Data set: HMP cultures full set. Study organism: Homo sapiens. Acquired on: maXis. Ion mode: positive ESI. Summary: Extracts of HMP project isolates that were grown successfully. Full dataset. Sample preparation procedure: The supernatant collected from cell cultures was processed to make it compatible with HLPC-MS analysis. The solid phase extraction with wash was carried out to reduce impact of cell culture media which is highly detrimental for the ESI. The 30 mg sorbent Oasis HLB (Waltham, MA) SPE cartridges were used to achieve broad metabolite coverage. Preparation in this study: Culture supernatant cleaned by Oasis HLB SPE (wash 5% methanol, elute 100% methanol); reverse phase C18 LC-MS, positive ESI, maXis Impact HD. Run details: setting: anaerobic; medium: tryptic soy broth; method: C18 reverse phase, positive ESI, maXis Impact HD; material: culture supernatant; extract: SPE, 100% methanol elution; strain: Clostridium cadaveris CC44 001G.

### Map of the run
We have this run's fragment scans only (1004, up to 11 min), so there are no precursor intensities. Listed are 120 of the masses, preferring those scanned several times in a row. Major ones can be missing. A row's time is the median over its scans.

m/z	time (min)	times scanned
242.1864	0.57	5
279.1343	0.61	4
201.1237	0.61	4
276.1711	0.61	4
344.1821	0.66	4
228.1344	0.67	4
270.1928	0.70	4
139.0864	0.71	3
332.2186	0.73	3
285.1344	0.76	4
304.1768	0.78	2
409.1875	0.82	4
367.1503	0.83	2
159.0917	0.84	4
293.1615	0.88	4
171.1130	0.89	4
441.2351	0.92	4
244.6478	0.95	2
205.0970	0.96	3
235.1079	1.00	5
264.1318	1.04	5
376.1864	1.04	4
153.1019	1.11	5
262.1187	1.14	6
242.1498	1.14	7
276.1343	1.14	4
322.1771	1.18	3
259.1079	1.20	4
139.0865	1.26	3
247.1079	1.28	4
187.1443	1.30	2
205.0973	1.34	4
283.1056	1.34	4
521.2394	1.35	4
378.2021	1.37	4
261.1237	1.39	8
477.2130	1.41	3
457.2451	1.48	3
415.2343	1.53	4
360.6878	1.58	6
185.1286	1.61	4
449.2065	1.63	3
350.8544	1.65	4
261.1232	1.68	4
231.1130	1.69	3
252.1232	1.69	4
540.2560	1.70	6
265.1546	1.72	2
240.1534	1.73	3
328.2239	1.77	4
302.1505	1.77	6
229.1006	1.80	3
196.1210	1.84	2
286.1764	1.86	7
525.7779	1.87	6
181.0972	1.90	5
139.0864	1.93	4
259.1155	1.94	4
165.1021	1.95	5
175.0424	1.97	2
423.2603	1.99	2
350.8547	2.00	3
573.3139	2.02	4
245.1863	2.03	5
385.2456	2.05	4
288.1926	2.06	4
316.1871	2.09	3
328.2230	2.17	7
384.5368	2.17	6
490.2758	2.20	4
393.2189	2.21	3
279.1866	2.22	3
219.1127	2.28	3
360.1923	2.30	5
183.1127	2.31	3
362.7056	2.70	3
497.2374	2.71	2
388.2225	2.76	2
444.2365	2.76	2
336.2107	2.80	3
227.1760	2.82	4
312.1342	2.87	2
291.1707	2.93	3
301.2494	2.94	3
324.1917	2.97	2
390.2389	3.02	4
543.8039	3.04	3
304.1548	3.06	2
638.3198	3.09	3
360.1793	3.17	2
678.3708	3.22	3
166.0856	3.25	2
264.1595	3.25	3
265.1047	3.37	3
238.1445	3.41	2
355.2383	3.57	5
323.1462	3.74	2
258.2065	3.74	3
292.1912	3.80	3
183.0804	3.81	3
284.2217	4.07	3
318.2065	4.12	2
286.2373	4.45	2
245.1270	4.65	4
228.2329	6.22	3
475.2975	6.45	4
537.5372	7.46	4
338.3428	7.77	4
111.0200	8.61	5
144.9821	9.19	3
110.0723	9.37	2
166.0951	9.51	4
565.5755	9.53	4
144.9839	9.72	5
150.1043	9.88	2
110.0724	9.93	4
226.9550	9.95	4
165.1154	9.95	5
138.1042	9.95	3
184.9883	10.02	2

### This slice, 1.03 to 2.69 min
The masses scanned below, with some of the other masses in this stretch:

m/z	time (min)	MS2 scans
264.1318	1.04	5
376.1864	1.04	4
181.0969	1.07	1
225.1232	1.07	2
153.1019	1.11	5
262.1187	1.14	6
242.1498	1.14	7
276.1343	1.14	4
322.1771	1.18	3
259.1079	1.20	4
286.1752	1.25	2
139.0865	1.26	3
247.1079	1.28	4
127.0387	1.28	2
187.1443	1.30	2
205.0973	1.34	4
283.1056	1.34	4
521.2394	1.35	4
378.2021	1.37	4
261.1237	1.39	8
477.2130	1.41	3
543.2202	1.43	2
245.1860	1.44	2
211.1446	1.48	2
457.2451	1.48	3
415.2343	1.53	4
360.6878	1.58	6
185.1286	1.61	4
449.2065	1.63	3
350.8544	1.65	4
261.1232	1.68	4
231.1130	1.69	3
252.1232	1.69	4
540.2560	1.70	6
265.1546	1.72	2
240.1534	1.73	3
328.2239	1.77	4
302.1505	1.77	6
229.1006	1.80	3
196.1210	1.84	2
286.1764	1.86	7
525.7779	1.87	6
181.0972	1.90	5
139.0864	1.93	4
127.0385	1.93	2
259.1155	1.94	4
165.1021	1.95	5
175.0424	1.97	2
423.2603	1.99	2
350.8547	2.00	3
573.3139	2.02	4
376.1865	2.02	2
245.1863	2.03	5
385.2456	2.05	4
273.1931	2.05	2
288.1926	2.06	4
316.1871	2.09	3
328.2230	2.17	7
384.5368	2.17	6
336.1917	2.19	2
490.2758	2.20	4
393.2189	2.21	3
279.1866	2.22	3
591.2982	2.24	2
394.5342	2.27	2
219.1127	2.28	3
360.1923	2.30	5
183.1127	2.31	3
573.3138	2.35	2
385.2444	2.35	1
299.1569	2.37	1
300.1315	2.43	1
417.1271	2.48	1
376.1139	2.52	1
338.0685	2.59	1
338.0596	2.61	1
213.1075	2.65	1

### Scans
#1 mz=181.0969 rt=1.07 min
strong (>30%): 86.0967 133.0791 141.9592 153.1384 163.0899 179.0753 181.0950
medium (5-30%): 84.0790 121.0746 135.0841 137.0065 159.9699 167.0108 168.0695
Precursor loses C2H4O2 to 121.0746. Low-mass fragments fit 86.0967 C5H12N+. Possible markers: 86.0967 (leucine or isoleucine immonium).

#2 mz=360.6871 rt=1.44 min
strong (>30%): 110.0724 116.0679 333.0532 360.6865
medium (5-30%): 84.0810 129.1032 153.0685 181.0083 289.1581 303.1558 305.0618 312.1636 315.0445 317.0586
Low-mass fragments fit 84.0810 C5H10N+. Possible markers: 84.0810 (lysine or pipecolate immonium).

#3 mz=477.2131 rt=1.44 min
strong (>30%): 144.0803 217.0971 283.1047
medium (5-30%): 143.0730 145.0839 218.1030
Best ion formula, uncertain: C26H29N4O5+.

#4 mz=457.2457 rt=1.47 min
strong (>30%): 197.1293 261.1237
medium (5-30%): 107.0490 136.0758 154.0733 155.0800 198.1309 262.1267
[M+H]+ of C24H32N4O5; a weak lead is Mabetailiamide, CC(C)C1NC(=O)C2CCCN2C(=O)C(Cc2ccc(O)cc2)NC(=O)C2CCCN2C1=O or something close to it. Likely class: Carboxylic acids and derivatives.

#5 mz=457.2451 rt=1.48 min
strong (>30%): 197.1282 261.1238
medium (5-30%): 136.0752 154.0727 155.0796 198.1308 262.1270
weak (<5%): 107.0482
[M+H]+ of C24H32N4O5; a weak lead is Mabetailiamide, CC(C)C1NC(=O)C2CCCN2C(=O)C(Cc2ccc(O)cc2)NC(=O)C2CCCN2C1=O or something close to it. Likely class: Carboxylic acids and derivatives.

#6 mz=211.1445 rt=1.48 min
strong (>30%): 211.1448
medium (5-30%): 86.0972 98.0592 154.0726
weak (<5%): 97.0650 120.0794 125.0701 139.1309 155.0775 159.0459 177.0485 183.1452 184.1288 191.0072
Likely formula C11H18N2O2 ([M+H]+, ion C11H19N2O2+).
Candidates for C11H18N2O2 [M+H]+, with the chance of each:
0.09 Cyclo(proline-leucine), CC(C)CC1NC(=O)C2CCCN2C1=O
0.05 CCCCC1NC(=O)C2CCCN2C1=O
0.86 none of these

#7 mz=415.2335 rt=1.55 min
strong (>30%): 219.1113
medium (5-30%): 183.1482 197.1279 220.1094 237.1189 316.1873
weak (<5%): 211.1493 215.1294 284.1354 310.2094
Best ion formula, uncertain: C20H32N4NaO4+. This ion alone may not settle the call.

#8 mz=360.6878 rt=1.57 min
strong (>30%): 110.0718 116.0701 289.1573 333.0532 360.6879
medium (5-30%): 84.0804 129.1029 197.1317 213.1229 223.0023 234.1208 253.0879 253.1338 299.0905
Low-mass fragments fit 129.1029 C6H13N2O+, 116.0701 C5H10NO2+, 84.0804 C5H10N+. Possible markers: 84.0804 (lysine or pipecolate immonium).

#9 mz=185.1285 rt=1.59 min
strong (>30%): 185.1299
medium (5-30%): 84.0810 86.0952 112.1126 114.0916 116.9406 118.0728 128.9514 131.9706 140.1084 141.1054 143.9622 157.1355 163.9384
Low-mass fragments fit 112.1126 C7H14N+, 86.0952 C5H12N+, 84.0810 C5H10N+. Possible markers: 86.0952 (leucine or isoleucine immonium), 84.0810 (lysine or pipecolate immonium).

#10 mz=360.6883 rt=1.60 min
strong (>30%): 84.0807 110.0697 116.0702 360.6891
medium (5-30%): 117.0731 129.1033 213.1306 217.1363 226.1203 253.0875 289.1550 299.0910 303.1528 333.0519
Low-mass fragments fit 116.0702 C5H10NO2+, 84.0807 C5H10N+. Possible markers: 84.0807 (lysine or pipecolate immonium).

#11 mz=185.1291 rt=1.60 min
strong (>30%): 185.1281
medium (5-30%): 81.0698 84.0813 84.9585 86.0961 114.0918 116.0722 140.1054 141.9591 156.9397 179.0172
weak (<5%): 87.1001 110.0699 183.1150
Likely formula C9H16N2O2 ([M+H]+, ion C9H17N2O2+).

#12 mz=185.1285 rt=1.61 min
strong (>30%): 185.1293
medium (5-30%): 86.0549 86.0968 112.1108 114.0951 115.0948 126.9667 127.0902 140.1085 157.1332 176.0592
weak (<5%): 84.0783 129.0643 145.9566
Precursor loses CO to 157.1332. Likely formula C9H16N2O2 ([M+H]+, ion C9H17N2O2+).

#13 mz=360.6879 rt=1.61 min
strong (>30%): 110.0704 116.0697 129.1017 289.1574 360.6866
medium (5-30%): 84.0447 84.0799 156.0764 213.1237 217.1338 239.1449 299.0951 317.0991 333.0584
Low-mass fragments fit 116.0697 C5H10NO2+, 84.0799 C5H10N+, 84.0447 C4H6NO+. Possible markers: 84.0799 (lysine or pipecolate immonium), 84.0447 (glutamate or glutamine fragment).

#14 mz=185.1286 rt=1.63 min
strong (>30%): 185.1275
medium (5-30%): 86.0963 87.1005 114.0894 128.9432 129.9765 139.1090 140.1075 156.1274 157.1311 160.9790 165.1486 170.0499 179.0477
Precursor loses CH3NO to 140.1075. The ion is C9H17N2O2+.

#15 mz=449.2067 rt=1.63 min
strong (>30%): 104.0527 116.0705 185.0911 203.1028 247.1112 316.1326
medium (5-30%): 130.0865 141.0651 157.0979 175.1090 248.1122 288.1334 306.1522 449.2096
[M+H]+ of C18H32N4O7S; probably CSCCC(NC(=O)C(NC(=O)C(N)C(C)O)C(C)O)C(=O)N1CCCC1C(=O)O or a near isomer. Likely class: Carboxylic acids and derivatives.

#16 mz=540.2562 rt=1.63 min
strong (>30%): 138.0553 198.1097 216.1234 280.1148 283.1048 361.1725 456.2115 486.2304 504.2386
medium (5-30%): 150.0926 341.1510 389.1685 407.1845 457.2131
Likely formula C25H37N3O10 ([M+H]+, ion C25H38N3O10+). Likely class: Carboxylic acids and derivatives. This scan alone may not settle the call.

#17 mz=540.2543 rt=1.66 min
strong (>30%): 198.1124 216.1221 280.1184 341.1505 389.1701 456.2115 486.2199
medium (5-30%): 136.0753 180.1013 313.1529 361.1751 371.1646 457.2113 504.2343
Precursor loses 2 H2O to 504.2343, 3 H2O to 486.2199. Likely formula C25H37N3O10 ([M+H]+, ion C25H38N3O10+). Likely class: Carboxylic acids and derivatives.

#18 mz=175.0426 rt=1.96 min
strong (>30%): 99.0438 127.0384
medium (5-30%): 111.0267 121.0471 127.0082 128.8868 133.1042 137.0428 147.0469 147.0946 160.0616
Precursor loses CO to 147.0469, CH4S to 127.0384. Best ion formula, uncertain: C7H11O3S+.
Candidates for C7H10O3S [M+H]+, with the chance of each:
0.20 5-(2-methylsulfanylethyl)oxolane-2,4-dione, CSCCC1OC(=O)CC1=O
0.05 3-methyl-5-methylsulfanyl-5-oxopent-3-enoic acid, CSC(=O)C=C(C)CC(=O)O
0.04 4-(methylsulfanylmethyl)oxane-2,6-dione, CSCC1CC(=O)OC(=O)C1
0.71 none of these

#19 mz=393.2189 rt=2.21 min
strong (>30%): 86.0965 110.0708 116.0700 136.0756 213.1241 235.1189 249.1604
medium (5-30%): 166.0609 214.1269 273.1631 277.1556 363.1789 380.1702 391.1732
Low-mass fragments fit 116.0700 C5H10NO2+, 86.0965 C5H12N+. Possible markers: 86.0965 (leucine or isoleucine immonium).

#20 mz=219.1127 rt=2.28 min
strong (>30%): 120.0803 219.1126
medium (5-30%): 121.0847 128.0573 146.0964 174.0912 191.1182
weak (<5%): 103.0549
Likely formula C12H14N2O2 ([M+H]+, ion C12H15N2O2+). Likely class: Carboxylic acids and derivatives.
Candidates for C12H14N2O2 [M+H]+, with the chance of each:
0.45 Cyclo(L-Phe-Ala), CC1NC(=O)C(Cc2ccccc2)NC1=O
0.55 none of these

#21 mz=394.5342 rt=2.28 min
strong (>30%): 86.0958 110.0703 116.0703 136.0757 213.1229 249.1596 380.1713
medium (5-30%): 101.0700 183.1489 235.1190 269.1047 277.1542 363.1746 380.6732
Low-mass fragments fit 116.0703 C5H10NO2+, 101.0700 C4H9N2O+, 86.0958 C5H12N+. Possible markers: 86.0958 (leucine or isoleucine immonium).

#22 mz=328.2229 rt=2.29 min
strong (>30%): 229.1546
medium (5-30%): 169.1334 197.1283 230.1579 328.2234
Likely formula C16H29N3O4 ([M+H]+, ion C16H30N3O4+). Likely class: Carboxylic acids and derivatives.
Candidates for C16H29N3O4 [M+H]+, with the chance of each:
0.50 Diprotin B, CC(C)CC(NC(=O)C1CCCN1C(=O)C(N)C(C)C)C(=O)O
0.31 CCC(C)C(NC(=O)C1CCCN1C(=O)C(N)C(C)C)C(=O)O
0.19 none of these

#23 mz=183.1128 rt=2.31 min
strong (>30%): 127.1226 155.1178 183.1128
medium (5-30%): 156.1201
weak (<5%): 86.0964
The ion is C9H15N2O2+. May be an in-source fragment.

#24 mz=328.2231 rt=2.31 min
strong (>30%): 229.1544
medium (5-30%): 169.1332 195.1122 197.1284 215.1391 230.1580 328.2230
Likely formula C16H29N3O4 ([M+H]+, ion C16H30N3O4+). Likely class: Carboxylic acids and derivatives.
Candidates for C16H29N3O4 [M+H]+, with the chance of each:
0.50 Diprotin B, CC(C)CC(NC(=O)C1CCCN1C(=O)C(N)C(C)C)C(=O)O
0.31 CCC(C)C(NC(=O)C1CCCN1C(=O)C(N)C(C)C)C(=O)O
0.19 none of these

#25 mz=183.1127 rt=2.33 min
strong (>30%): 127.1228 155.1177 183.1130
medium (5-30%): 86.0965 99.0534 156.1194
The ion is C9H15N2O2+. May be an in-source fragment.

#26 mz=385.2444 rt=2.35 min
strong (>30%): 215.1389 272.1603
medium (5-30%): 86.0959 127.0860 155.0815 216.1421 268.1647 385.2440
Likely formula C18H32N4O5 ([M+H]+, ion C18H33N4O5+).
Candidates for C18H32N4O5 [M+H]+, with the chance of each:
0.11 CCC(C)C(N)C(=O)NCC(=O)N1CCCC1C(=O)NC(C(=O)O)C(C)C (in silico)
0.11 CC(C)CC(N)C(=O)NCC(=O)N1CCCC1C(=O)NC(C(=O)O)C(C)C (in silico)
0.78 none of these

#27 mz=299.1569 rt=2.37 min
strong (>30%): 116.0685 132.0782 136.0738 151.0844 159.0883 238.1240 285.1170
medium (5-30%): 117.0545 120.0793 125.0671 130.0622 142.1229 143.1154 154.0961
Low-mass fragments fit 142.1229 C8H16NO+, 117.0545 C5H9O3+.

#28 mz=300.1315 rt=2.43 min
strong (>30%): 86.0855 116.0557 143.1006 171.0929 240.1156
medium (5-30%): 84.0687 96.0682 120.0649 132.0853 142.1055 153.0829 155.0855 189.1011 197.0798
Low-mass fragments fit 120.0649 C4H10NO3+.

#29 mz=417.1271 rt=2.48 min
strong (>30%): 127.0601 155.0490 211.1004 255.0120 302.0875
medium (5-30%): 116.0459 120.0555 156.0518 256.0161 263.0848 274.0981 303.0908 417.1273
Unknown.

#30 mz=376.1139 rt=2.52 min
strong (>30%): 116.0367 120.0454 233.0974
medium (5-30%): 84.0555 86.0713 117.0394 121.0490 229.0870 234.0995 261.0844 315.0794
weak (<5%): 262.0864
Ranked ion formulas (unconfirmed): C15H20F2N3O4S+ 0.46.

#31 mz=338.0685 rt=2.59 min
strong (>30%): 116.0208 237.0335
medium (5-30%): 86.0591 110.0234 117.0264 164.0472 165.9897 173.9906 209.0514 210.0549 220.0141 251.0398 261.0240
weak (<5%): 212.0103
Low-mass fragments fit 110.0234 C5H4NO2+, 86.0591 C4H8NO+.

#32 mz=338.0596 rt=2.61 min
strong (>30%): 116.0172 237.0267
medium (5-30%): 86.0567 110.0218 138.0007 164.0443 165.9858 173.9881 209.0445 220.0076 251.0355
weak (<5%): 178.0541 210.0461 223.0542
Ranked ion formulas (unconfirmed): C14H13FN3O4S+ 0.25.

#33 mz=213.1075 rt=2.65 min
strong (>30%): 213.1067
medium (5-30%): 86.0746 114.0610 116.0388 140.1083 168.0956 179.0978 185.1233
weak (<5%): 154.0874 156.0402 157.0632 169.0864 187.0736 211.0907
No confident match or formula.

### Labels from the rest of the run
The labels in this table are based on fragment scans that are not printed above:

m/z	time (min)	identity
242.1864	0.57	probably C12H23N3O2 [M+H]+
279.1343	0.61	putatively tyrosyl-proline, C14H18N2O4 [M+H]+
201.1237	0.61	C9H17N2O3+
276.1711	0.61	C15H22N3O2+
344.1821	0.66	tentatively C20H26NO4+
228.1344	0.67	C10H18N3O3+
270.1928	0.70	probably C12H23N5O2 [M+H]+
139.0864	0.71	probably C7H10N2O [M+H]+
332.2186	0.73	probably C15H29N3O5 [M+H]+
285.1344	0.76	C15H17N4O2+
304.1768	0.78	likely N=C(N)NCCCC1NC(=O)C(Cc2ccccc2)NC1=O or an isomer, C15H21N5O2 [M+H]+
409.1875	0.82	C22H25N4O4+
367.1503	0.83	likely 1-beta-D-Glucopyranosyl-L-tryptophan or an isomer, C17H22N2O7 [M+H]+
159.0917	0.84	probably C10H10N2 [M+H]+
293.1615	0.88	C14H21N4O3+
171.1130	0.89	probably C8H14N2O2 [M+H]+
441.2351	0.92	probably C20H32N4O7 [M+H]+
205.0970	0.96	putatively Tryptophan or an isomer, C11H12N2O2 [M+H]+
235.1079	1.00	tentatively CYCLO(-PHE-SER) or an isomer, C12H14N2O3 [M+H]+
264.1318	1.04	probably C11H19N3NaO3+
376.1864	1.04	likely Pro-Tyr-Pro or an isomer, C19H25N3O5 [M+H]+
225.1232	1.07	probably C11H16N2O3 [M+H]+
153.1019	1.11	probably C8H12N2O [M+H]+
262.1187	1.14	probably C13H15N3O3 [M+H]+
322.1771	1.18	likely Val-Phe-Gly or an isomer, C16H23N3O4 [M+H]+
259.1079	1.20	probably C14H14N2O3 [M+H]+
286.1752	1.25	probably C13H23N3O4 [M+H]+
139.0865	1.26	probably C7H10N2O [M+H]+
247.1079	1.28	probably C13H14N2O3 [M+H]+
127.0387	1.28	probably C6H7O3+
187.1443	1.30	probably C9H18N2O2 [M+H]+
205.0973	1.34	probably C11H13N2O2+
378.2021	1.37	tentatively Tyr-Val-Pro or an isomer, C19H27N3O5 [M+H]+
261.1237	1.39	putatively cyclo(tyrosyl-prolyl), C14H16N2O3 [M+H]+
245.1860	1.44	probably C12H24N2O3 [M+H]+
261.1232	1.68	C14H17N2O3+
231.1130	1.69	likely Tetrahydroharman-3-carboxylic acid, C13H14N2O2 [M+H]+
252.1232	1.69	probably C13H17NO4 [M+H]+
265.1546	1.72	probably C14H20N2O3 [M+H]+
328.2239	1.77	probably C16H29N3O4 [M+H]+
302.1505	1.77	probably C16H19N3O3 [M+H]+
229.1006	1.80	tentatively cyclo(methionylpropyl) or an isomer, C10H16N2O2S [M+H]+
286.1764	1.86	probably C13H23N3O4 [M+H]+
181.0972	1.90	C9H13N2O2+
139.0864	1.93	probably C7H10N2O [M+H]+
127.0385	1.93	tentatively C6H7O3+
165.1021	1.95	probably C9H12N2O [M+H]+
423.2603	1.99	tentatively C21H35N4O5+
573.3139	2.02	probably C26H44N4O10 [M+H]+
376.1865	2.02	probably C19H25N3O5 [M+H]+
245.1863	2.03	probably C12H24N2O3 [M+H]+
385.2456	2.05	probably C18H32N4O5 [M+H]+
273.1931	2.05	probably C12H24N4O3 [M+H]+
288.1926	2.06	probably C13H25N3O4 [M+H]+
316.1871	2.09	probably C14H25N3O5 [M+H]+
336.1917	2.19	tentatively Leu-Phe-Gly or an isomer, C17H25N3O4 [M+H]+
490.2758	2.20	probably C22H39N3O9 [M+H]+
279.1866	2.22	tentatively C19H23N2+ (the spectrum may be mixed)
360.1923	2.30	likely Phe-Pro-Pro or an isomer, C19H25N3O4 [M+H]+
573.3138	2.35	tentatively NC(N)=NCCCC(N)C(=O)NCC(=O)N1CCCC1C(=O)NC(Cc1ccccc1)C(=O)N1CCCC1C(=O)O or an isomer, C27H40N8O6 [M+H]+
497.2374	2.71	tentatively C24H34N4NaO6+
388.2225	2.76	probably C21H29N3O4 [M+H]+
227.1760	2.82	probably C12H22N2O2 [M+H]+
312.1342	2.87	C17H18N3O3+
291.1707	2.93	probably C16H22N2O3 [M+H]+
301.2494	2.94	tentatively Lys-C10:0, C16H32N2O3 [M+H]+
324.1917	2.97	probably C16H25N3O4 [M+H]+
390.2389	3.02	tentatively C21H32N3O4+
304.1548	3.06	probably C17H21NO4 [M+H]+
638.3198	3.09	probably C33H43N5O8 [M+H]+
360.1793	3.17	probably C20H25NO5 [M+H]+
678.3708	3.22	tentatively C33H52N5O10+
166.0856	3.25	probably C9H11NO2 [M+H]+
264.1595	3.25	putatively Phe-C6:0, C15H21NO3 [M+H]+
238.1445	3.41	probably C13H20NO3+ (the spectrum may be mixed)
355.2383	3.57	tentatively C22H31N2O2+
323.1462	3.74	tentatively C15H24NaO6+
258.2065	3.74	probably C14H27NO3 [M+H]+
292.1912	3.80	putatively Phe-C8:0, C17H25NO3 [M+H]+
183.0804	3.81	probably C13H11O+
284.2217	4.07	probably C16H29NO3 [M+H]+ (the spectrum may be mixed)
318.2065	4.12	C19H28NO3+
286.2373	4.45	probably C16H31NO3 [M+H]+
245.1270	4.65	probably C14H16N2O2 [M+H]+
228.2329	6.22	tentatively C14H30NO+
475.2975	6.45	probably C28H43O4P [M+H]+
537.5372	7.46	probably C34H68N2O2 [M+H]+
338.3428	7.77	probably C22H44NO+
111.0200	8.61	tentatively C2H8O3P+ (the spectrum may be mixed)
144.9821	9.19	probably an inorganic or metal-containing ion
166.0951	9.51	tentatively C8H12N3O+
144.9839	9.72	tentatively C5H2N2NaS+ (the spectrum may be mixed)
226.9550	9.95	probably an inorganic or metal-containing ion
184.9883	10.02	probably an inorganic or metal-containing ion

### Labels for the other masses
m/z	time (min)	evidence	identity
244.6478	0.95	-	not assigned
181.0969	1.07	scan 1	not assigned
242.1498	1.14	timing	probably [M+NH4]+ of the molecule that gives 225.1232 (C11H16N2O3)
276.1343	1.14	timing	probably [M+NH4]+ of the molecule that gives 259.1079 (C14H14N2O3)
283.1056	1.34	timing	probably [M+Na]+ of the molecule that gives 261.1237 (putatively cyclo(tyrosyl-prolyl))
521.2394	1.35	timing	probably [2M+H]+ of the molecule that gives 261.1237 (putatively cyclo(tyrosyl-prolyl))
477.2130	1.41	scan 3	tentatively C26H29N4O5+
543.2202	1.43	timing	probably [2M+Na]+ of the molecule that gives 261.1237 (putatively cyclo(tyrosyl-prolyl))
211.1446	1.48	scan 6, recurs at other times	probably C11H18N2O2 [M+H]+ (perhaps background, or a peak's tail)
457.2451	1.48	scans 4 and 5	tentatively Mabetailiamide or an isomer, C24H32N4O5 [M+H]+
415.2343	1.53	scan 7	tentatively C20H32N4NaO4+
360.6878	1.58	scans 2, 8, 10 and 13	not assigned
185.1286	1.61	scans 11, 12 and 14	probably C9H16N2O2 [M+H]+
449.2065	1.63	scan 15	likely CSCCC(NC(=O)C(NC(=O)C(N)C(C)O)C(C)O)C(=O)N1CCCC1C(=O)O or an isomer, C18H32N4O7S [M+H]+
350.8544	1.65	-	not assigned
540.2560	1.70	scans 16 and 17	probably C25H37N3O10 [M+H]+
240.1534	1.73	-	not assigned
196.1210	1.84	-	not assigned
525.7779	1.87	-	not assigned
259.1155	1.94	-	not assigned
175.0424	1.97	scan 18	tentatively C7H11O3S+
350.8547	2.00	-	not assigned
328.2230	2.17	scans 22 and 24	probably C16H29N3O4 [M+H]+
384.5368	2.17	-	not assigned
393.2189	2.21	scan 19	not assigned
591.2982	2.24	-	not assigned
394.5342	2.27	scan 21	not assigned
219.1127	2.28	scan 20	probably C12H14N2O2 [M+H]+
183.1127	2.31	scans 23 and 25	C9H15N2O2+
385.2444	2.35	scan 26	probably C18H32N4O5 [M+H]+
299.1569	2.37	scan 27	not assigned
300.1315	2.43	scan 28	not assigned
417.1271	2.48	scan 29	not assigned
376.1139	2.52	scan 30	not assigned
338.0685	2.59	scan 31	not assigned
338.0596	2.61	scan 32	not assigned
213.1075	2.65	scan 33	not assigned
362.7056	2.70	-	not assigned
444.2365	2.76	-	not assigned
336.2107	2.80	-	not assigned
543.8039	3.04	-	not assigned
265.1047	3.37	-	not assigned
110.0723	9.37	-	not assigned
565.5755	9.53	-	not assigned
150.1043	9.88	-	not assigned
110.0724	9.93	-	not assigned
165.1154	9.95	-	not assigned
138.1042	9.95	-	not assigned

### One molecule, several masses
- At 1.07 min, 2 masses probably come from one molecule, C11H16N2O3: 225.1232 [M+H]+ and 242.1498 [M+NH4]+.
- At 1.20 min, 2 masses probably come from one molecule, C14H14N2O3: 259.1079 [M+H]+ and 276.1343 [M+NH4]+.
- At 1.39 min, 4 masses probably come from one molecule, putatively cyclo(tyrosyl-prolyl) (C14H16N2O3): 261.1237 [M+H]+, 283.1056 [M+Na]+, 521.2394 [2M+H]+ and 543.2202 [2M+Na]+.